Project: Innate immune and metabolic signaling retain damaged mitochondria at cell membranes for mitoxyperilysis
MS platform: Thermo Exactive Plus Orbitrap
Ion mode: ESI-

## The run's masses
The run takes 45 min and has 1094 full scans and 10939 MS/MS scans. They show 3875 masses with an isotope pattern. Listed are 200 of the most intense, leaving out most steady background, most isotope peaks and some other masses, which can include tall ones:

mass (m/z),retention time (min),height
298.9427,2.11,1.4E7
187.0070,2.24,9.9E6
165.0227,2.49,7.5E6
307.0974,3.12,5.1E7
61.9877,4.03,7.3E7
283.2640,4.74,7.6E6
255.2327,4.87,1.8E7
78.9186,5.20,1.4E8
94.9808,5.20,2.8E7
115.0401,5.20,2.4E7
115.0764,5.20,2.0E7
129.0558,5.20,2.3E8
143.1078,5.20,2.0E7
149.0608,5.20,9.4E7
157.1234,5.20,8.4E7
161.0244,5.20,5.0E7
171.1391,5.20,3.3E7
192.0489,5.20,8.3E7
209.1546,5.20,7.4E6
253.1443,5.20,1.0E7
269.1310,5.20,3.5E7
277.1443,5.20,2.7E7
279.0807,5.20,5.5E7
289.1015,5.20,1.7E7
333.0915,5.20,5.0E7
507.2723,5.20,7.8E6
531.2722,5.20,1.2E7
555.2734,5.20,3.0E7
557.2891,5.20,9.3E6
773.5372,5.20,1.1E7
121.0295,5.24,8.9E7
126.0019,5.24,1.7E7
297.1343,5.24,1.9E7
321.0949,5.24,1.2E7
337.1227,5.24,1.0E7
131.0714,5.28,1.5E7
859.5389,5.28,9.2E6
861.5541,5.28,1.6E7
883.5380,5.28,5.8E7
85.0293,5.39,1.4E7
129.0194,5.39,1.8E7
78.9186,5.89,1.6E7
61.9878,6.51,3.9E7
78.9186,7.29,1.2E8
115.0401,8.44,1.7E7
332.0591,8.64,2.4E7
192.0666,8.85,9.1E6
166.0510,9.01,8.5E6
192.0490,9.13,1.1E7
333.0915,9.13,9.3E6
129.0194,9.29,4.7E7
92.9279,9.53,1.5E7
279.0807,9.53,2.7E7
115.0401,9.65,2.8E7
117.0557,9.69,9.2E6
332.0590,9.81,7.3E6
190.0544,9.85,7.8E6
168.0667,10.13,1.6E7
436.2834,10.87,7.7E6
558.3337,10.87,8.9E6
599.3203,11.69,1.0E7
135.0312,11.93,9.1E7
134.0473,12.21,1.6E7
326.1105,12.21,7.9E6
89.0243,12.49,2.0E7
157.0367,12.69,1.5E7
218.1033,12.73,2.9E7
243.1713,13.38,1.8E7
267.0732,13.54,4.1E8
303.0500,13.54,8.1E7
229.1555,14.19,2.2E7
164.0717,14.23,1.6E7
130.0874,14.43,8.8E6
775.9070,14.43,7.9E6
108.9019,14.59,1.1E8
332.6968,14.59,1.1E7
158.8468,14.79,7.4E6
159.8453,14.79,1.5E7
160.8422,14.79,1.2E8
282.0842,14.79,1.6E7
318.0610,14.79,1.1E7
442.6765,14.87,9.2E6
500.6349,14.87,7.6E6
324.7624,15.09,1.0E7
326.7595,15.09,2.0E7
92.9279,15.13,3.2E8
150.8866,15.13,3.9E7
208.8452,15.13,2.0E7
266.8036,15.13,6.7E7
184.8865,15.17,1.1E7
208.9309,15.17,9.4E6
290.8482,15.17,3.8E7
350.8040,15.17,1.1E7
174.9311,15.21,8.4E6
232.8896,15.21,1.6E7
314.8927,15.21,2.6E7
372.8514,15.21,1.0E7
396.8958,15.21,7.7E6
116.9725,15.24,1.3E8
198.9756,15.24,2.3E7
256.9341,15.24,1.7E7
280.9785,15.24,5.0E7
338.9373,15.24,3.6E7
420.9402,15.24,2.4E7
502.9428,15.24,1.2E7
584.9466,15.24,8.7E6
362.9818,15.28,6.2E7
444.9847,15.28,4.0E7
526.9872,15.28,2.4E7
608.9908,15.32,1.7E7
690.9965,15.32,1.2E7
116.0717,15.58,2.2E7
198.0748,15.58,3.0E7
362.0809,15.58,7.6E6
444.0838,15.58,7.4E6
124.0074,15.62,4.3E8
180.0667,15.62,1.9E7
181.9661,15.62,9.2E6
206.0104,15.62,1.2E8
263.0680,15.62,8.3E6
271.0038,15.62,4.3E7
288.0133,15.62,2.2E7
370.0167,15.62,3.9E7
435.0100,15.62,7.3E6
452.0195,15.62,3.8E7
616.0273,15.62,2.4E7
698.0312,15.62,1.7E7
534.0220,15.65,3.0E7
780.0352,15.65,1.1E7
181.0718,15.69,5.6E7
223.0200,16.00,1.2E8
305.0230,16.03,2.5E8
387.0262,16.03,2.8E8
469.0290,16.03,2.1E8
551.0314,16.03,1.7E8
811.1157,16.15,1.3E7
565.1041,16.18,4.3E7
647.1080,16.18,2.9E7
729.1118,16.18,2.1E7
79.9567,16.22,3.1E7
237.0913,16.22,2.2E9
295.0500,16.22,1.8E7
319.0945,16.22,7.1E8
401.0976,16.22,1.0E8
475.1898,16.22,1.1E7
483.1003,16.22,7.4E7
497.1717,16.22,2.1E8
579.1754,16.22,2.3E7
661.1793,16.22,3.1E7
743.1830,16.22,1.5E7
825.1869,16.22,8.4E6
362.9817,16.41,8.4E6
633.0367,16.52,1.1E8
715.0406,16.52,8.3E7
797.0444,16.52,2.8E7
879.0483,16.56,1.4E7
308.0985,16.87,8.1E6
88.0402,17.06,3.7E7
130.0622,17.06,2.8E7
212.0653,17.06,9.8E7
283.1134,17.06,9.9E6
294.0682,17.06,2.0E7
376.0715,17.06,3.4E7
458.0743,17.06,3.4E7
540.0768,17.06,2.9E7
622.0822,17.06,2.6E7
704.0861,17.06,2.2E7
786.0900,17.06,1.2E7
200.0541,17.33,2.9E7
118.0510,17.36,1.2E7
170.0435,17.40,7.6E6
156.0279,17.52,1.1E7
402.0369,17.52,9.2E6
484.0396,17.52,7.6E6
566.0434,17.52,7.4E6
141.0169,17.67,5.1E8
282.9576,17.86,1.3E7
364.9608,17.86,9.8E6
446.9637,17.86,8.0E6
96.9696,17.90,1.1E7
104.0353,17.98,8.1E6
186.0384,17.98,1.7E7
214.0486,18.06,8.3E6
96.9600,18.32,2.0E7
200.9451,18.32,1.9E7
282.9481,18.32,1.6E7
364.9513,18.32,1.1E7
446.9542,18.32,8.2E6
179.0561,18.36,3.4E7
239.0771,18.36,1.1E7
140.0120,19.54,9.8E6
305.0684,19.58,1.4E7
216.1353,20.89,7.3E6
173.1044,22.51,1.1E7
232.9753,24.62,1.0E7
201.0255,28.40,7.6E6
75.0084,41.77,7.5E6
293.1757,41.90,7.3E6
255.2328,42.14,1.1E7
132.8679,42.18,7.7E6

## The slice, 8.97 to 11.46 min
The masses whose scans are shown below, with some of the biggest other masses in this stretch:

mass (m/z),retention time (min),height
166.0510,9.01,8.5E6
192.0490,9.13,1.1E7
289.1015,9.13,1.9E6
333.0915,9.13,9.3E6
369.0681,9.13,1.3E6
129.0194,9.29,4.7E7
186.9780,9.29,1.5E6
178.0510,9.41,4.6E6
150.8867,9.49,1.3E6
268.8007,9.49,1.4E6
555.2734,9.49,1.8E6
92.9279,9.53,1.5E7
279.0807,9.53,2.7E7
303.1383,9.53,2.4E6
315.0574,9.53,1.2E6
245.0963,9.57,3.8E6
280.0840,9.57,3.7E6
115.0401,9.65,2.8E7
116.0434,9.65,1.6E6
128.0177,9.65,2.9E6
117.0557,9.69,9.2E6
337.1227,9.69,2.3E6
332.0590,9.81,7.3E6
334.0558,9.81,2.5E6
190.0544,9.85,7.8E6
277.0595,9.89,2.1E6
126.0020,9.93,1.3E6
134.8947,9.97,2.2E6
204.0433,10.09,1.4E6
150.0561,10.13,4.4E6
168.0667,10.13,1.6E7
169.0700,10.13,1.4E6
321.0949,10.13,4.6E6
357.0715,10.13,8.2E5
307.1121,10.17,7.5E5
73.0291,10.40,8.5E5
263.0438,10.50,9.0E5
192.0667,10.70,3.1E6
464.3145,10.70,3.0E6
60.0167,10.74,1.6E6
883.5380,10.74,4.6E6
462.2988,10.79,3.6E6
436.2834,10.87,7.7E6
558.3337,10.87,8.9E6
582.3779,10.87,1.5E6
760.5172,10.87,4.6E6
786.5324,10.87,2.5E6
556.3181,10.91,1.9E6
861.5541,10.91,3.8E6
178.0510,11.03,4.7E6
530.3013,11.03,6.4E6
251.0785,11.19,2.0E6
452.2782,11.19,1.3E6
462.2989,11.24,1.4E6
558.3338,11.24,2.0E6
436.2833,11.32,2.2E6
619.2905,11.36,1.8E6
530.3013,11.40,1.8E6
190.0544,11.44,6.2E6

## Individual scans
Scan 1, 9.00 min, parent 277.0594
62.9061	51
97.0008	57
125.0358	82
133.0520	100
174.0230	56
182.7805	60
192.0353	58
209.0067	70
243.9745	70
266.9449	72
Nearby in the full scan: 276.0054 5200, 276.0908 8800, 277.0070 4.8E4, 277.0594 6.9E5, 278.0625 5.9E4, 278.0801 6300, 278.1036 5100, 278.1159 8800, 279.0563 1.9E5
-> Tentative composition C10H14ClN2O5-. This scan alone may not settle the call. Much of the strong signal is not assigned to this ion.

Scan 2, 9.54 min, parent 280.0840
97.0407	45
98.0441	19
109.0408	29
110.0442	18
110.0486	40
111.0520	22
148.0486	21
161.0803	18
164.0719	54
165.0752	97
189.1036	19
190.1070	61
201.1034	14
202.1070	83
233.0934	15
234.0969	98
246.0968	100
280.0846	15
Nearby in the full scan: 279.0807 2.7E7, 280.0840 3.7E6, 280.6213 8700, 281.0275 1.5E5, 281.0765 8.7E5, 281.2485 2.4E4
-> Ion formula C13H15N2O3S-; adduct and structure open. The selected precursor is its M+1 isotope peak.

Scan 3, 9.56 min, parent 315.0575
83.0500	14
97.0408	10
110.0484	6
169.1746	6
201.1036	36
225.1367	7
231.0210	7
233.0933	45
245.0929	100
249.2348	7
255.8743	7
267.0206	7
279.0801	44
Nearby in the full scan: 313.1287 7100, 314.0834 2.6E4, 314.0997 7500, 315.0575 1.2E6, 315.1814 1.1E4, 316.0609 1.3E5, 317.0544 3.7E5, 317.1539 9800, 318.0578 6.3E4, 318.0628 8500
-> Likely 3-phenyl-2-(1,3-thiazolidine-4-carbonylamino)propanoic acid, O=C(O)C(Cc1ccccc1)NC(=O)C1CSCN1 or a close isomer (C13H16N2O3S, [M+Cl]-). Confidence 0.70. Class: Carboxylic acids and derivatives. Another ion of the same compound would help confirm this.
Peak formulas, by exact mass:
  m/z 83.0500 C5H7O-
  m/z 97.0408 C4H5N2O-
  m/z 201.1036 C12H13N2O-
  m/z 231.0210 C13H8ClO2-
  m/z 233.0933 C12H13N2O3-
  m/z 245.0929 C13H13N2O3-
  m/z 279.0801 C13H15N2O3S-

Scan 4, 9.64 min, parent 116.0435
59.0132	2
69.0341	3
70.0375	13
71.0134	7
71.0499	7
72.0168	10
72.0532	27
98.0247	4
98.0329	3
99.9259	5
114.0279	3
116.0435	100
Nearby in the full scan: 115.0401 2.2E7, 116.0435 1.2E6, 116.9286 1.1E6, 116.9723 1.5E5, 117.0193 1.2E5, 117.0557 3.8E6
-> Ion formula C5H7O3-; adduct and structure open. The selected precursor is its M+1 isotope peak.

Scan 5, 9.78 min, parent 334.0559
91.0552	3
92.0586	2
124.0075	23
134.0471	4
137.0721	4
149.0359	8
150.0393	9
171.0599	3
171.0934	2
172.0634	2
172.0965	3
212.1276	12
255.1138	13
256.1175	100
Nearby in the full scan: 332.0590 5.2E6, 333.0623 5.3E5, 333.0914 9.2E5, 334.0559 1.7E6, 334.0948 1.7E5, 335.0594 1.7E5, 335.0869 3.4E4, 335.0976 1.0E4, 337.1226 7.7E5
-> Tentative composition C11H15ClN5O3S-. The selected precursor is its M+2 isotope peak.

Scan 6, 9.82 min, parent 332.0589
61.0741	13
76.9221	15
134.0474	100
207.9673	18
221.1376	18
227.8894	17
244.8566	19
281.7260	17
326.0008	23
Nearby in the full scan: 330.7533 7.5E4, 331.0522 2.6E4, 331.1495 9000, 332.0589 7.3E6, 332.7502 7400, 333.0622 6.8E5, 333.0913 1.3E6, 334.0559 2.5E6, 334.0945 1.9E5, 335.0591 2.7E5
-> Tentatively 5'-methylthioadenosine, CSCC1OC(n2cnc3c(N)ncnc32)C(O)C1O (C11H15N5O3S, [M+Cl]-). Much of the strong signal is not assigned to this ion.

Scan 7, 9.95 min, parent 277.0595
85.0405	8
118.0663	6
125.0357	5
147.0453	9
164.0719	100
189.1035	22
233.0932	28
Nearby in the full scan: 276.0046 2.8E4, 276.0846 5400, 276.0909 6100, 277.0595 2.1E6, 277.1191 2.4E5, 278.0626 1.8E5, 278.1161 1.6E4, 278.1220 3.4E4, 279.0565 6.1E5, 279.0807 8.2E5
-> [M+Cl]- of C10H14N2O5, probably Thymidine, Cc1cn(C2CC(O)C(CO)O2)c(=O)[nH]c1=O. Confidence 0.89.
Peak formulas, by exact mass:
  m/z 85.0405 C3H5N2O-
  m/z 118.0663 C8H8N-
  m/z 125.0357 C5H5N2O2-
  m/z 147.0453 C9H7O2-
  m/z 164.0719 C9H10NO2-
Possible structures for C10H14N2O5 [M+Cl]- (probability):
  Thymidine, Cc1cn(C2CC(O)C(CO)O2)c(=O)[nH]c1=O: 0.89
  other: 0.11

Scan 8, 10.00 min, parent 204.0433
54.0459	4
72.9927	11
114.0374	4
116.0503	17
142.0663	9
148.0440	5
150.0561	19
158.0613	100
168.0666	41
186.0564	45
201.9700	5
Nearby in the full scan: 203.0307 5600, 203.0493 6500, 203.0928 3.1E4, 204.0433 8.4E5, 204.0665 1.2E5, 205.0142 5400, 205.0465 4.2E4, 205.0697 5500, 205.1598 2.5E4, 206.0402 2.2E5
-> Ion formula C8H11ClNO3-; adduct and structure open. Another ion of the same compound would help confirm this.

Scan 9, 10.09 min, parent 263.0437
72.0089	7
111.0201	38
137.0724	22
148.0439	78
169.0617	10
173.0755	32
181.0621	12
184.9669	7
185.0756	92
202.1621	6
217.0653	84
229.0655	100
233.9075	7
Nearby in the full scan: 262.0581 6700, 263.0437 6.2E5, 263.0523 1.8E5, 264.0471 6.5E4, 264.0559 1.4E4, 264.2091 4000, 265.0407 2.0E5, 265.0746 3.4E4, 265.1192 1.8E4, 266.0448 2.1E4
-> By mass alone: 169.0617 C7H9N2O3-, 137.0724 C7H9N2O-, 111.0201 C4H3N2O2-, 72.0089 C2H2NO2-.

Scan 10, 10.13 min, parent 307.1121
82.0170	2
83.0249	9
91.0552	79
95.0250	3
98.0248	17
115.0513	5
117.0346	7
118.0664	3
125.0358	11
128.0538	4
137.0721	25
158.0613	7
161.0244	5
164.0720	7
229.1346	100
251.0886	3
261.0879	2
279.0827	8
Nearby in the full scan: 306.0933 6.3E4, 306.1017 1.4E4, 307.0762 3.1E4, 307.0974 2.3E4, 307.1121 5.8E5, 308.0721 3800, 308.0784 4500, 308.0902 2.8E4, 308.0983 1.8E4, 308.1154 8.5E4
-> Tentatively benzylpenilloic acid, CC1(C)SC(CNC(=O)Cc2ccccc2)NC1C(=O)O (C15H20N2O3S, [M-H]-). Confidence 0.55. Class: Carboxylic acids and derivatives.
Peak formulas, by exact mass:
  m/z 83.0249 C3H3N2O-
  m/z 91.0552 C7H7-
  m/z 98.0248 C4H4NO2-
  m/z 115.0513 C4H7N2O2-
  m/z 117.0346 C8H5O-
  m/z 125.0358 C5H5N2O2-
  m/z 128.0538 C6H10NS-
  m/z 137.0721 C7H9N2O-
  m/z 158.0613 C10H8NO-
  m/z 161.0244 C9H5O3-
  m/z 164.0720 C9H10NO2-
  m/z 229.1346 C14H17N2O-
Possible structures for C15H20N2O3S [M-H]- (probability):
  benzylpenilloic acid, CC1(C)SC(CNC(=O)Cc2ccccc2)NC1C(=O)O: 0.55
  CC1(C)CNC(C(NC(=O)Cc2ccccc2)C(=O)O)S1: 0.03
  other: 0.42

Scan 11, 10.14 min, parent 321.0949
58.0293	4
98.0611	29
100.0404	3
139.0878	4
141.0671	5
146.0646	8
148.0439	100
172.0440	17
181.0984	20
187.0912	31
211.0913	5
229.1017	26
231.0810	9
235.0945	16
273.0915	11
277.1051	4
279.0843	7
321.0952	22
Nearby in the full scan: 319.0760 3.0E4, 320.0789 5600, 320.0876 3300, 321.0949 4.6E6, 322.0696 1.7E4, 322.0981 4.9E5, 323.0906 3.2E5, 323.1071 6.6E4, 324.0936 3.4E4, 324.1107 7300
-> Likely CSCCC(NC(=O)C(CCSC)NC(C)=O)C(=O)O or a close isomer (C12H22N2O4S2, [M-H]-). Confidence 0.76. Class: Carboxylic acids and derivatives.
Peak formulas, by exact mass:
  m/z 58.0293 C2H4NO-
  m/z 98.0611 C5H8NO-
  m/z 139.0878 C7H11N2O-
  m/z 141.0671 C6H9N2O2-
  m/z 146.0646 C6H12NOS-
  m/z 148.0439 C5H10NO2S-
  m/z 172.0440 C7H10NO2S-
  m/z 181.0984 C9H13N2O2-
  m/z 187.0912 C8H15N2OS-
  m/z 211.0913 C10H15N2OS-
  m/z 229.1017 C10H17N2O2S-
  m/z 231.0810 C9H15N2O3S-
  m/z 235.0945 C9H19N2OS2-
  m/z 273.0915 C11H17N2O4S-
  m/z 277.1051 C11H21N2O2S2-
  m/z 279.0843 C10H19N2O3S2-
  m/z 321.0952 C12H21N2O4S2- (precursor)

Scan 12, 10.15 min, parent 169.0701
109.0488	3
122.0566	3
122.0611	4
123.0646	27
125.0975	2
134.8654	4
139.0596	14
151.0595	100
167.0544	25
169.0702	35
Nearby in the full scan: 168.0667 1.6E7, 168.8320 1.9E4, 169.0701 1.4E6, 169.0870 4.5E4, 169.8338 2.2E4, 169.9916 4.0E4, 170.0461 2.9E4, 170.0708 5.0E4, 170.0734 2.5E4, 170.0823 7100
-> Ion formula C8H10NO3-; adduct and structure open. The selected precursor is its M+1 isotope peak.

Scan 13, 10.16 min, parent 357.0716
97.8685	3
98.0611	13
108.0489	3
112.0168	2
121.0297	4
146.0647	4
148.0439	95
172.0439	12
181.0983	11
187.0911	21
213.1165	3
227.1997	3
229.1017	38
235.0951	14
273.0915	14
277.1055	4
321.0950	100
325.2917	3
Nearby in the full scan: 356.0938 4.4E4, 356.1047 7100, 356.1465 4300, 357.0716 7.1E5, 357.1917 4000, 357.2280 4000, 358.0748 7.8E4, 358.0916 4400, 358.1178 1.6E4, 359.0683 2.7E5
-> Elutes with scan 11, and together they fit one molecule, C12H22N2O4S2, as [M-H]- there and [M+Cl]- here. Likely CSCCC(NC(=O)C(CCSC)NC(C)=O)C(=O)O or a close isomer (C12H22N2O4S2, [M+Cl]-). Confidence 0.72. Class: Carboxylic acids and derivatives.
Peak formulas, by exact mass:
  m/z 98.0611 C5H8NO-
  m/z 121.0297 C7H5O2-
  m/z 148.0439 C5H10NO2S-
  m/z 172.0439 C7H10NO2S-
  m/z 181.0983 C9H13N2O2-
  m/z 187.0911 C8H15N2OS-
  m/z 229.1017 C10H17N2O2S-
  m/z 235.0951 C9H19N2OS2-
  m/z 273.0915 C11H17N2O4S-
  m/z 321.0950 C12H21N2O4S2-

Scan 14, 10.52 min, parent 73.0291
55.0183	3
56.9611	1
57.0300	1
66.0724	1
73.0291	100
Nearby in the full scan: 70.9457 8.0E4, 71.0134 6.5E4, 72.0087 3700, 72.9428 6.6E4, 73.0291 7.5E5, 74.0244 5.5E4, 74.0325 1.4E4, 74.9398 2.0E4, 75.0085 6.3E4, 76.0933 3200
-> Tentative composition C3H5O2-. Confidence 0.51.
Peak formulas, by exact mass:
  m/z 55.0183 C3H3O-
  m/z 73.0291 C3H5O2- (precursor)
Possible structures for C3H6O2 [M-H]- (probability):
  propionate, CCC(=O)O: 0.41
  other: 0.59

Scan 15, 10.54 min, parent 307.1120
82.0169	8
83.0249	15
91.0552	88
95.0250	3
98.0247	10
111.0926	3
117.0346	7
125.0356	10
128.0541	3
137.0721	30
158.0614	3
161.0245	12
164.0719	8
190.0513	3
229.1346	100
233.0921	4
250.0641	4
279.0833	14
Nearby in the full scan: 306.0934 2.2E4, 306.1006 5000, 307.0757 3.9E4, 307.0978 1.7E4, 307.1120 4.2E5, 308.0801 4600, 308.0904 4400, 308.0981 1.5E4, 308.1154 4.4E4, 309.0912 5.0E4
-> Tentatively benzylpenilloic acid, CC1(C)SC(CNC(=O)Cc2ccccc2)NC1C(=O)O (C15H20N2O3S, [M-H]-). Confidence 0.55. Class: Carboxylic acids and derivatives.
Peak formulas, by exact mass:
  m/z 83.0249 C3H3N2O-
  m/z 91.0552 C7H7-
  m/z 98.0247 C4H4NO2-
  m/z 117.0346 C8H5O-
  m/z 125.0356 C5H5N2O2-
  m/z 137.0721 C7H9N2O-
  m/z 161.0245 C9H5O3-
  m/z 164.0719 C9H10NO2-
  m/z 229.1346 C14H17N2O-
Possible structures for C15H20N2O3S [M-H]- (probability):
  benzylpenilloic acid, CC1(C)SC(CNC(=O)Cc2ccccc2)NC1C(=O)O: 0.55
  CC1(C)CNC(C(NC(=O)Cc2ccccc2)C(=O)O)S1: 0.03
  other: 0.42

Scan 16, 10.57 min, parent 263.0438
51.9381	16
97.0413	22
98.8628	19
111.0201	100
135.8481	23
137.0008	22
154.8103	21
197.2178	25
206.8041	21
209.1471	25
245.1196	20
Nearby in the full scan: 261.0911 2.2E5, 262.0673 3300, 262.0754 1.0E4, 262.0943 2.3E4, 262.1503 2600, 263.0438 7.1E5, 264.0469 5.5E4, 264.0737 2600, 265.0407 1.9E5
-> Tentative composition C9H12ClN2O5-. This scan alone may not settle the call. Much of the strong signal is not assigned to this ion.

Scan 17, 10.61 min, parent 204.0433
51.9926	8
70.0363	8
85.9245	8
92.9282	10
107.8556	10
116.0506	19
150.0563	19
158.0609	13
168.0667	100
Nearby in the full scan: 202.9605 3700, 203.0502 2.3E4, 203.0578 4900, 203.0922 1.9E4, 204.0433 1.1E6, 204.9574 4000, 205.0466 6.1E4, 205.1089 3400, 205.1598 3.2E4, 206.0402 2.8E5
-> Ion C8H11ClNO3-, likely [M+Cl]- of C8H11NO3; structure open. Confidence 0.82.
Peak formulas, by exact mass:
  m/z 116.0506 C8H6N-
  m/z 150.0563 C8H8NO2-
  m/z 168.0667 C8H10NO3-

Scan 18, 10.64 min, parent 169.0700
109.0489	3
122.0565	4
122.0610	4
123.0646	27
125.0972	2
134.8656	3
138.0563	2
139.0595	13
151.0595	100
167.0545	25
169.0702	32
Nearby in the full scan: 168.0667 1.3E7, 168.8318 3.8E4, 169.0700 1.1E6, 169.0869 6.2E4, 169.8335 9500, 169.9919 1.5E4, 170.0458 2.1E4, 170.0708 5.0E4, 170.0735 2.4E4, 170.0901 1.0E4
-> Ion formula C8H10NO3-; adduct and structure open. The selected precursor is its M+1 isotope peak.

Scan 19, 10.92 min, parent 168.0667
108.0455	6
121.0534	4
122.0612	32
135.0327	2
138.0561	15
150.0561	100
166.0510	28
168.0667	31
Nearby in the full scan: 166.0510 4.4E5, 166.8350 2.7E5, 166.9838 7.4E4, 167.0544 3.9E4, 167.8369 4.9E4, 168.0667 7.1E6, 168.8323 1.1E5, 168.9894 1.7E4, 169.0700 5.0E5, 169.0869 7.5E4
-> This mass peaks at the same time as that of scan 17, and the two masses fit one molecule, C8H11NO3, as [M+Cl]- there and [M-H]- here. Putatively pyridoxine (C8H11NO3, [M-H]-): Cc1ncc(CO)c(CO)c1O. Belongs to Pyridines and derivatives.
Peak formulas, by exact mass:
  m/z 108.0455 C6H6NO-
  m/z 122.0612 C7H8NO-
  m/z 138.0561 C7H8NO2-
  m/z 150.0561 C8H8NO2-
  m/z 168.0667 C8H10NO3- (precursor)

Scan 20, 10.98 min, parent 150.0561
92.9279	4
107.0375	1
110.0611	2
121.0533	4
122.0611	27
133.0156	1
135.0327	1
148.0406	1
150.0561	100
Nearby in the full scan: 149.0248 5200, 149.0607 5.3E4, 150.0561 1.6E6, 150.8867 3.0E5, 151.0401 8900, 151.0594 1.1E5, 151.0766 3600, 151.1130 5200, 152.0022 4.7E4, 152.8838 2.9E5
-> Elutes with scan 19, and together they fit one molecule, C8H11NO3, as [M-H]- there and [M-H-H2O]- here. That would make the ion C8H8NO2-.
Peak formulas, by exact mass:
  m/z 121.0533 C7H7NO-•
  m/z 122.0611 C7H8NO-
  m/z 150.0561 C8H8NO2- (precursor)

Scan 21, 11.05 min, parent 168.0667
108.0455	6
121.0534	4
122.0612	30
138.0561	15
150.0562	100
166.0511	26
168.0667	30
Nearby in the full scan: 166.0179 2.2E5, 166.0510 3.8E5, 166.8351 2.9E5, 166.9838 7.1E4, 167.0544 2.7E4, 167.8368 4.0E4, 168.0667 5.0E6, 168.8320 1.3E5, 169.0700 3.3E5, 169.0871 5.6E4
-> This mass peaks at the same time as that of scan 17, and the two masses fit one molecule, C8H11NO3, as [M+Cl]- there and [M-H]- here. Neutral formula C8H11NO3 ([M-H]-); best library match pyridoxine, SMILES Cc1ncc(CO)c(CO)c1O. Regioisomers cannot be ruled out by MS2. Class: Pyridines and derivatives.
Peak formulas, by exact mass:
  m/z 108.0455 C6H6NO-
  m/z 122.0612 C7H8NO-
  m/z 138.0561 C7H8NO2-
  m/z 150.0562 C8H8NO2-
  m/z 168.0667 C8H10NO3- (precursor)

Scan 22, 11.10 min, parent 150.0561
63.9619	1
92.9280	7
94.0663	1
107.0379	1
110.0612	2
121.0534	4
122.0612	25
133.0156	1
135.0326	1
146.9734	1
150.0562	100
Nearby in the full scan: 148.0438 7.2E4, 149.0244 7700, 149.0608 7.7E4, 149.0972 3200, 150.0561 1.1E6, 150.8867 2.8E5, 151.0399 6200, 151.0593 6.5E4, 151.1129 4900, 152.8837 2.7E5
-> Appears at about the same time as scan 19, and together they fit one molecule, C8H11NO3, as [M-H]- there and [M-H-H2O]- here. That would make the ion C8H8NO2-.
Peak formulas, by exact mass:
  m/z 121.0534 C7H7NO-•
  m/z 122.0612 C7H8NO-
  m/z 150.0562 C8H8NO2- (precursor)

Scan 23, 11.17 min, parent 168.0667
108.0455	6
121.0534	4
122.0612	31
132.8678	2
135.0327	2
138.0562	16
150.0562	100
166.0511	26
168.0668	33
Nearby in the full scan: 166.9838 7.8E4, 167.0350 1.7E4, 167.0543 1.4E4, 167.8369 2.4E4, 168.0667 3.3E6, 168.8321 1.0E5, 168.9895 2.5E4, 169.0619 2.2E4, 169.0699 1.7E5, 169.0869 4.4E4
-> This mass peaks at the same time as that of scan 17, and the two masses fit one molecule, C8H11NO3, as [M+Cl]- there and [M-H]- here. C8H11NO3, seen as [M-H]-. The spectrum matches pyridoxine, Cc1ncc(CO)c(CO)c1O (MSI level 2). Class: Pyridines and derivatives.
Peak formulas, by exact mass:
  m/z 108.0455 C6H6NO-
  m/z 122.0612 C7H8NO-
  m/z 138.0562 C7H8NO2-
  m/z 150.0562 C8H8NO2-
  m/z 168.0668 C8H10NO3- (precursor)

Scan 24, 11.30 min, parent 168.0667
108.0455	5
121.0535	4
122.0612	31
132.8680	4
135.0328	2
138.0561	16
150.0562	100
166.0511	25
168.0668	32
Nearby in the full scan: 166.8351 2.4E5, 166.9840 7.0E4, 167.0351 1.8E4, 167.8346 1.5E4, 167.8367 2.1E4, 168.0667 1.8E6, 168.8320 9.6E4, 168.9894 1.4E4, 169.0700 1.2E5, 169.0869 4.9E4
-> This mass peaks at the same time as that of scan 17, and the two masses fit one molecule, C8H11NO3, as [M+Cl]- there and [M-H]- here. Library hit: pyridoxine; C8H11NO3; [M-H]-; Cc1ncc(CO)c(CO)c1O. (Organoheterocyclic compounds > Pyridines and derivatives).
Peak formulas, by exact mass:
  m/z 108.0455 C6H6NO-
  m/z 122.0612 C7H8NO-
  m/z 138.0561 C7H8NO2-
  m/z 150.0562 C8H8NO2-
  m/z 168.0668 C8H10NO3- (precursor)

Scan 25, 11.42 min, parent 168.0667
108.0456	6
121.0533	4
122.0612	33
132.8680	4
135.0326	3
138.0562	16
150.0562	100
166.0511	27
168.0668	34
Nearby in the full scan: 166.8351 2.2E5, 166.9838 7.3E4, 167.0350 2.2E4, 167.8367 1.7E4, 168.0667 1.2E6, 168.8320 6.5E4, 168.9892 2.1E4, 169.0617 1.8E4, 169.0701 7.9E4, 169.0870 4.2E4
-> This mass peaks at the same time as that of scan 17, and together they fit one molecule, C8H11NO3, as [M+Cl]- there and [M-H]- here. C8H11NO3, seen as [M-H]-. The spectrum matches pyridoxine, Cc1ncc(CO)c(CO)c1O (MSI level 2). Compound class: Organoheterocyclic compounds > Pyridines and derivatives.
Peak formulas, by exact mass:
  m/z 108.0456 C6H6NO-
  m/z 122.0612 C7H8NO-
  m/z 138.0562 C7H8NO2-
  m/z 150.0562 C8H8NO2-
  m/z 168.0668 C8H10NO3- (precursor)

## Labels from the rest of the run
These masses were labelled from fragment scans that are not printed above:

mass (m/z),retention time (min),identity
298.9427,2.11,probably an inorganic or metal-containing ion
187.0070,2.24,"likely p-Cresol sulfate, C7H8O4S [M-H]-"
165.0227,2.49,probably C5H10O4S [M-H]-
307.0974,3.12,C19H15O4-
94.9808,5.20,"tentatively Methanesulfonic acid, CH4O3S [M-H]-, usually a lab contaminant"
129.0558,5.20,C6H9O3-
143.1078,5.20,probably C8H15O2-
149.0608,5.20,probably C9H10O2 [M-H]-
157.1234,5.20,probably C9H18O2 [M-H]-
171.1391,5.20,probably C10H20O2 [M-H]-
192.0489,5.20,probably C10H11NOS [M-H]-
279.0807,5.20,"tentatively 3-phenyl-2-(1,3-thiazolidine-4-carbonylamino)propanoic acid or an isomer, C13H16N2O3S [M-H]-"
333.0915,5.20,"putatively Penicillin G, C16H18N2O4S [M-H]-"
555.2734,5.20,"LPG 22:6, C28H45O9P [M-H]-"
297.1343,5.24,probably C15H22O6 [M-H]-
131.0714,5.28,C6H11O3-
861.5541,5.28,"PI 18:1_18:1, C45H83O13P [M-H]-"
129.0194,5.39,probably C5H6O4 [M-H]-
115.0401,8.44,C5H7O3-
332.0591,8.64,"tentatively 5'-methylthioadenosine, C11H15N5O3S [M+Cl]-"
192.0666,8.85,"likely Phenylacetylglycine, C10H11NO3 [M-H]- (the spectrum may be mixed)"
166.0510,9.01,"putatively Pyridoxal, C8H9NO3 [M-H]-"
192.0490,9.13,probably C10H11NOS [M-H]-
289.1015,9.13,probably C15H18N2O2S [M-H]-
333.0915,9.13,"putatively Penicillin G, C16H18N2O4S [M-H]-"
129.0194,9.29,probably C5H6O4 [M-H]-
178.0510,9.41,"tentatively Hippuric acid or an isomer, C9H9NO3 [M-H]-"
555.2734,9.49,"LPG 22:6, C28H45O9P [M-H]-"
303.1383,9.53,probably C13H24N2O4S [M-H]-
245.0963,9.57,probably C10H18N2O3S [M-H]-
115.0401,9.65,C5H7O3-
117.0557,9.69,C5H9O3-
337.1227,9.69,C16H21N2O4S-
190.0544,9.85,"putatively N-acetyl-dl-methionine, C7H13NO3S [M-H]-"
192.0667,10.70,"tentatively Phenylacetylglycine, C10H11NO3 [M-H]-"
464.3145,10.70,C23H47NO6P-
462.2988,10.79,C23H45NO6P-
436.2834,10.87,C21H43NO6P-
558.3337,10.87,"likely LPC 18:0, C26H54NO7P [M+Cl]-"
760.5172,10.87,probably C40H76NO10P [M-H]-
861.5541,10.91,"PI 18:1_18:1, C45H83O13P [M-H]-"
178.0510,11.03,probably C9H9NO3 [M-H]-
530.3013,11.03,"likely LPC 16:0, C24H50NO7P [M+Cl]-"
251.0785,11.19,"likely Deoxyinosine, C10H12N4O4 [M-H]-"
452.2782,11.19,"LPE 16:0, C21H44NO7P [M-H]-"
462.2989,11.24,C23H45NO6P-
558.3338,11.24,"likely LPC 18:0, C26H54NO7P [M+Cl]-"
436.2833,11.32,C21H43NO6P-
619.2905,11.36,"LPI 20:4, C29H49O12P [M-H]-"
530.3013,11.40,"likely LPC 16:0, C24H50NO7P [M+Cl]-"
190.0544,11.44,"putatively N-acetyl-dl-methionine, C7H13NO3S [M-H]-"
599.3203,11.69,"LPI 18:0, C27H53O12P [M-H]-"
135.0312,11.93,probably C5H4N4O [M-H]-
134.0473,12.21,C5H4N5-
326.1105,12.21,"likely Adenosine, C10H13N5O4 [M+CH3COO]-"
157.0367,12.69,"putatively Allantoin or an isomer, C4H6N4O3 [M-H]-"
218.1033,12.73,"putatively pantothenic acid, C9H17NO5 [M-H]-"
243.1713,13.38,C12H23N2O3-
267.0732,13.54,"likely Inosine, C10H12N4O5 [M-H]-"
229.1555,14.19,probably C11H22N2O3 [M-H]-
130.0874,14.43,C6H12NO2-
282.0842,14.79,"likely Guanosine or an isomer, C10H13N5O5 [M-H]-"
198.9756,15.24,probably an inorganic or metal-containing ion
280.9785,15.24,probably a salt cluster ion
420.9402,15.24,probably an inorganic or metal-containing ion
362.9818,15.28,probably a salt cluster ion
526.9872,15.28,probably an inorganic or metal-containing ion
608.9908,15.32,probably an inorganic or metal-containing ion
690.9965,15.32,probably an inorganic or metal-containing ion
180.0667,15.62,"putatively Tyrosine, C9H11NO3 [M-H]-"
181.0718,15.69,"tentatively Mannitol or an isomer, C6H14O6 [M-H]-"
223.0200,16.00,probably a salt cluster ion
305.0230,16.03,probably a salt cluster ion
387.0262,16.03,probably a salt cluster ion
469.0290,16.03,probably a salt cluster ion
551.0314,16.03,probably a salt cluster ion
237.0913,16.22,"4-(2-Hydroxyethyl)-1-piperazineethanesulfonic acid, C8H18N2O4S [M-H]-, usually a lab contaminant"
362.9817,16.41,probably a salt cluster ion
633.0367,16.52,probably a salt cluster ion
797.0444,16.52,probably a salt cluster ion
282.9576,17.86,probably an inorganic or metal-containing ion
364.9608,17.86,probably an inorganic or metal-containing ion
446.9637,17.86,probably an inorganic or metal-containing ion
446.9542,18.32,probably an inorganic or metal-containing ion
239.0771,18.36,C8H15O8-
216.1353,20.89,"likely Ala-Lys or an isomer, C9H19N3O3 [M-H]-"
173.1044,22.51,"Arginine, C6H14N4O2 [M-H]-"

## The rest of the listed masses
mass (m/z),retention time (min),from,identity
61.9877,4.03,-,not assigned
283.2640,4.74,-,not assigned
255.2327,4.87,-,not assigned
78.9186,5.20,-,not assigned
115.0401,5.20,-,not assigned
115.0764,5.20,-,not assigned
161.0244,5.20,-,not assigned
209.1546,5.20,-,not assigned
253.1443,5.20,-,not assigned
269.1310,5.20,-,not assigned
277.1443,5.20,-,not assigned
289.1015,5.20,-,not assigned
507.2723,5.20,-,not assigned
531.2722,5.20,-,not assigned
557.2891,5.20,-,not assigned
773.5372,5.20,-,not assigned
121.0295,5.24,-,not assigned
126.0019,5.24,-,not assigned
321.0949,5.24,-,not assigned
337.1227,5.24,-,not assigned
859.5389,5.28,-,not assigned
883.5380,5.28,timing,probably [M+Na-2H]- of the molecule that gives 861.5541 (PI 18:1_18:1)
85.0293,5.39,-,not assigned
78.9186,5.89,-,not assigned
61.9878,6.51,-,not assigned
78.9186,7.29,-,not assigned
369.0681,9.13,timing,probably [M+Cl]- of the molecule that gives 333.0915 (putatively Penicillin G)
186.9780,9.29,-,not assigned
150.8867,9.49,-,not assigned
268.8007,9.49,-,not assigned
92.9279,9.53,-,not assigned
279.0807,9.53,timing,probably [M-H]- of the molecule that gives 315.0574 (C13H16N2O3S)
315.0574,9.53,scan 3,"likely 3-phenyl-2-(1,3-thiazolidine-4-carbonylamino)propanoic acid or an isomer, C13H16N2O3S [M+Cl]-"
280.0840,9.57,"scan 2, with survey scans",probably an isotope peak of 279.0807
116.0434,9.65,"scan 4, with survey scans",probably an isotope peak of 115.0401
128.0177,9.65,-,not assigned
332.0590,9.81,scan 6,"tentatively 5'-methylthioadenosine, C11H15N5O3S [M+Cl]- (the spectrum may be mixed)"
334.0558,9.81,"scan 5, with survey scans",probably an isotope peak of 332.0590
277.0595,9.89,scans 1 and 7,"likely Thymidine, C10H14N2O5 [M+Cl]-"
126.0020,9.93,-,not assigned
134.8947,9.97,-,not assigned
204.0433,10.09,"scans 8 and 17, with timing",probably [M+Cl]- of the molecule that gives 168.0667 (putatively pyridoxine)
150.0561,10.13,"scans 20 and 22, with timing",probably [M-H-H2O]- of the molecule that gives 168.0667 (putatively pyridoxine)
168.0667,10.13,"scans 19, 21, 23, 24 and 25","putatively pyridoxine, C8H11NO3 [M-H]-"
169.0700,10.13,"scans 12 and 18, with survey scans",probably an isotope peak of 168.0667
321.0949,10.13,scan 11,"likely CSCCC(NC(=O)C(CCSC)NC(C)=O)C(=O)O or an isomer, C12H22N2O4S2 [M-H]-"
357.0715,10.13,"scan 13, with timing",probably [M+Cl]- of the molecule that gives 321.0949 (likely CSCCC(NC(=O)C(CCSC)NC(C)=O)C(=O)O or an isomer)
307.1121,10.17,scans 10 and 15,"tentatively benzylpenilloic acid, C15H20N2O3S [M-H]-"
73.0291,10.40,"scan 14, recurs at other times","tentatively C3H5O2- (perhaps background, or a peak's tail)"
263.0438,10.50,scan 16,tentatively C9H12ClN2O5- (the spectrum may be mixed)
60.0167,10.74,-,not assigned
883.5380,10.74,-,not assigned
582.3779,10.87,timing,probably [M+CH3COO]- of the molecule that gives 558.3337 (likely LPC 18:0)
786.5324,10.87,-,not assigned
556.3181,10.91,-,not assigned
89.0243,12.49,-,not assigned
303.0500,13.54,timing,probably [M+Cl]- of the molecule that gives 267.0732 (likely Inosine)
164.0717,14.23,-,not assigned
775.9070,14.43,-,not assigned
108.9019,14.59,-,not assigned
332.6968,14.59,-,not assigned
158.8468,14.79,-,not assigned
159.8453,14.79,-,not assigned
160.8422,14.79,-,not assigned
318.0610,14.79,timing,probably [M+Cl]- of the molecule that gives 282.0842 (likely Guanosine or an isomer)
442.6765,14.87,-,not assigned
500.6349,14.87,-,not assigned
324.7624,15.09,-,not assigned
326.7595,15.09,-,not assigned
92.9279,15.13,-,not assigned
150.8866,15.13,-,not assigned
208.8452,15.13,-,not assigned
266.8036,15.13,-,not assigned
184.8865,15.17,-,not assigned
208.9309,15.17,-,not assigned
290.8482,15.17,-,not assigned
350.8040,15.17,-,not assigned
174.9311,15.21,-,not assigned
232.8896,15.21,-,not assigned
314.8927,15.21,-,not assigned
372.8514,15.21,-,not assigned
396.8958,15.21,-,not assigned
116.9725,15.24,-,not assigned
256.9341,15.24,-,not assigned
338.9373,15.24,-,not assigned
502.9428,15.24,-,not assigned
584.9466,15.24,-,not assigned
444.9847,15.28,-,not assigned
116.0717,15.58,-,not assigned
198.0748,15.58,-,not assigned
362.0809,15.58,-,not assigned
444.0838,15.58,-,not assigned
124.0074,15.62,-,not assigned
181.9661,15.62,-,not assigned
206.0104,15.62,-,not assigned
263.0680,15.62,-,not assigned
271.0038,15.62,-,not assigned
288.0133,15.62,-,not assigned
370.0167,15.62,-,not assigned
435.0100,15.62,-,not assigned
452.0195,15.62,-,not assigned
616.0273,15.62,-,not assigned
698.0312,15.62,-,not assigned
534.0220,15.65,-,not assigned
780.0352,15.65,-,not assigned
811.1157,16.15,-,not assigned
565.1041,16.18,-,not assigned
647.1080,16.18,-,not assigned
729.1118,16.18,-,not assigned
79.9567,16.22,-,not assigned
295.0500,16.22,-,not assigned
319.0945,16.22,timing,"probably [M-H+CH3COONa]- of the molecule that gives 237.0913 (C8H18N2O4S), usually a lab contaminant"
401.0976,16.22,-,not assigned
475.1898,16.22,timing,"probably [2M-H]- of the molecule that gives 237.0913 (C8H18N2O4S), usually a lab contaminant"
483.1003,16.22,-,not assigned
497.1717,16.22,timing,"probably [2M+Na-2H]- of the molecule that gives 237.0913 (C8H18N2O4S), usually a lab contaminant"
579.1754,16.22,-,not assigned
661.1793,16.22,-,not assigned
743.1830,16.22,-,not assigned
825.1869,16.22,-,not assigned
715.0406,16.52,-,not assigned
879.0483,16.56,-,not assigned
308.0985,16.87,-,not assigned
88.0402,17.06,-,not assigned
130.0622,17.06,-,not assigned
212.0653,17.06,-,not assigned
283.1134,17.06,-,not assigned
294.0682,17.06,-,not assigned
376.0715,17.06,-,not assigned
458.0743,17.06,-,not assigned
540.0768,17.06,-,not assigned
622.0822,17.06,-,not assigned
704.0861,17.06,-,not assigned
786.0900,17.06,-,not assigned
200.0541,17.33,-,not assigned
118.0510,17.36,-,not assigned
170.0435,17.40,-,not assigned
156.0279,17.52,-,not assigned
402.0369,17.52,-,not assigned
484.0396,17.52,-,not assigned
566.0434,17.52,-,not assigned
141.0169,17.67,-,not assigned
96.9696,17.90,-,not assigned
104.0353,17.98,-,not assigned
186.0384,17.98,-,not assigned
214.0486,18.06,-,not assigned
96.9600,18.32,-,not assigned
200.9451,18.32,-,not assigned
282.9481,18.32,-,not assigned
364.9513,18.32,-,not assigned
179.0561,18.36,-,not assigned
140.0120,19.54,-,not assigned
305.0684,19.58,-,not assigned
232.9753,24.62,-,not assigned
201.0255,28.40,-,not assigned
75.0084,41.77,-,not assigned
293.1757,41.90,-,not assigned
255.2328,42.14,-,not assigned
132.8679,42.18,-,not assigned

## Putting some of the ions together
- At 5.28 min, 2 masses probably come from one molecule, PI 18:1_18:1 (C45H83O13P): 861.5541 [M-H]- and 883.5380 [M+Na-2H]-.
- At 9.13 min, 2 masses probably come from one molecule, putatively Penicillin G (C16H18N2O4S): 333.0915 [M-H]- and 369.0681 [M+Cl]-.
- At 9.53 min, 2 masses probably come from one molecule, likely 3-phenyl-2-(1,3-thiazolidine-4-carbonylamino)propanoic acid or an isomer (C13H16N2O3S): 315.0574 [M+Cl]- and 279.0807 [M-H]-.
- At 10.13 min, 3 masses probably come from one molecule, putatively pyridoxine (C8H11NO3): 168.0667 [M-H]-, 204.0433 [M+Cl]- and 150.0561 [M-H-H2O]-.
- At 10.13 min, 2 masses probably come from one molecule, likely CSCCC(NC(=O)C(CCSC)NC(C)=O)C(=O)O or an isomer (C12H22N2O4S2): 321.0949 [M-H]- and 357.0715 [M+Cl]-.
- At 10.87 min, 2 masses probably come from one molecule, likely LPC 18:0 (C26H54NO7P): 558.3337 [M+Cl]- and 582.3779 [M+CH3COO]-.
- At 13.54 min, 2 masses probably come from one molecule, likely Inosine (C10H12N4O5): 267.0732 [M-H]- and 303.0500 [M+Cl]-.
- At 14.79 min, 2 masses probably come from one molecule, likely Guanosine or an isomer (C10H13N5O5): 282.0842 [M-H]- and 318.0610 [M+Cl]-.
- At 16.22 min, 4 masses probably come from one molecule, 4-(2-Hydroxyethyl)-1-piperazineethanesulfonic acid (C8H18N2O4S), usually a lab contaminant: 237.0913 [M-H]-, 319.0945 [M-H+CH3COONa]-, 475.1898 [2M-H]- and 497.1717 [2M+Na-2H]-.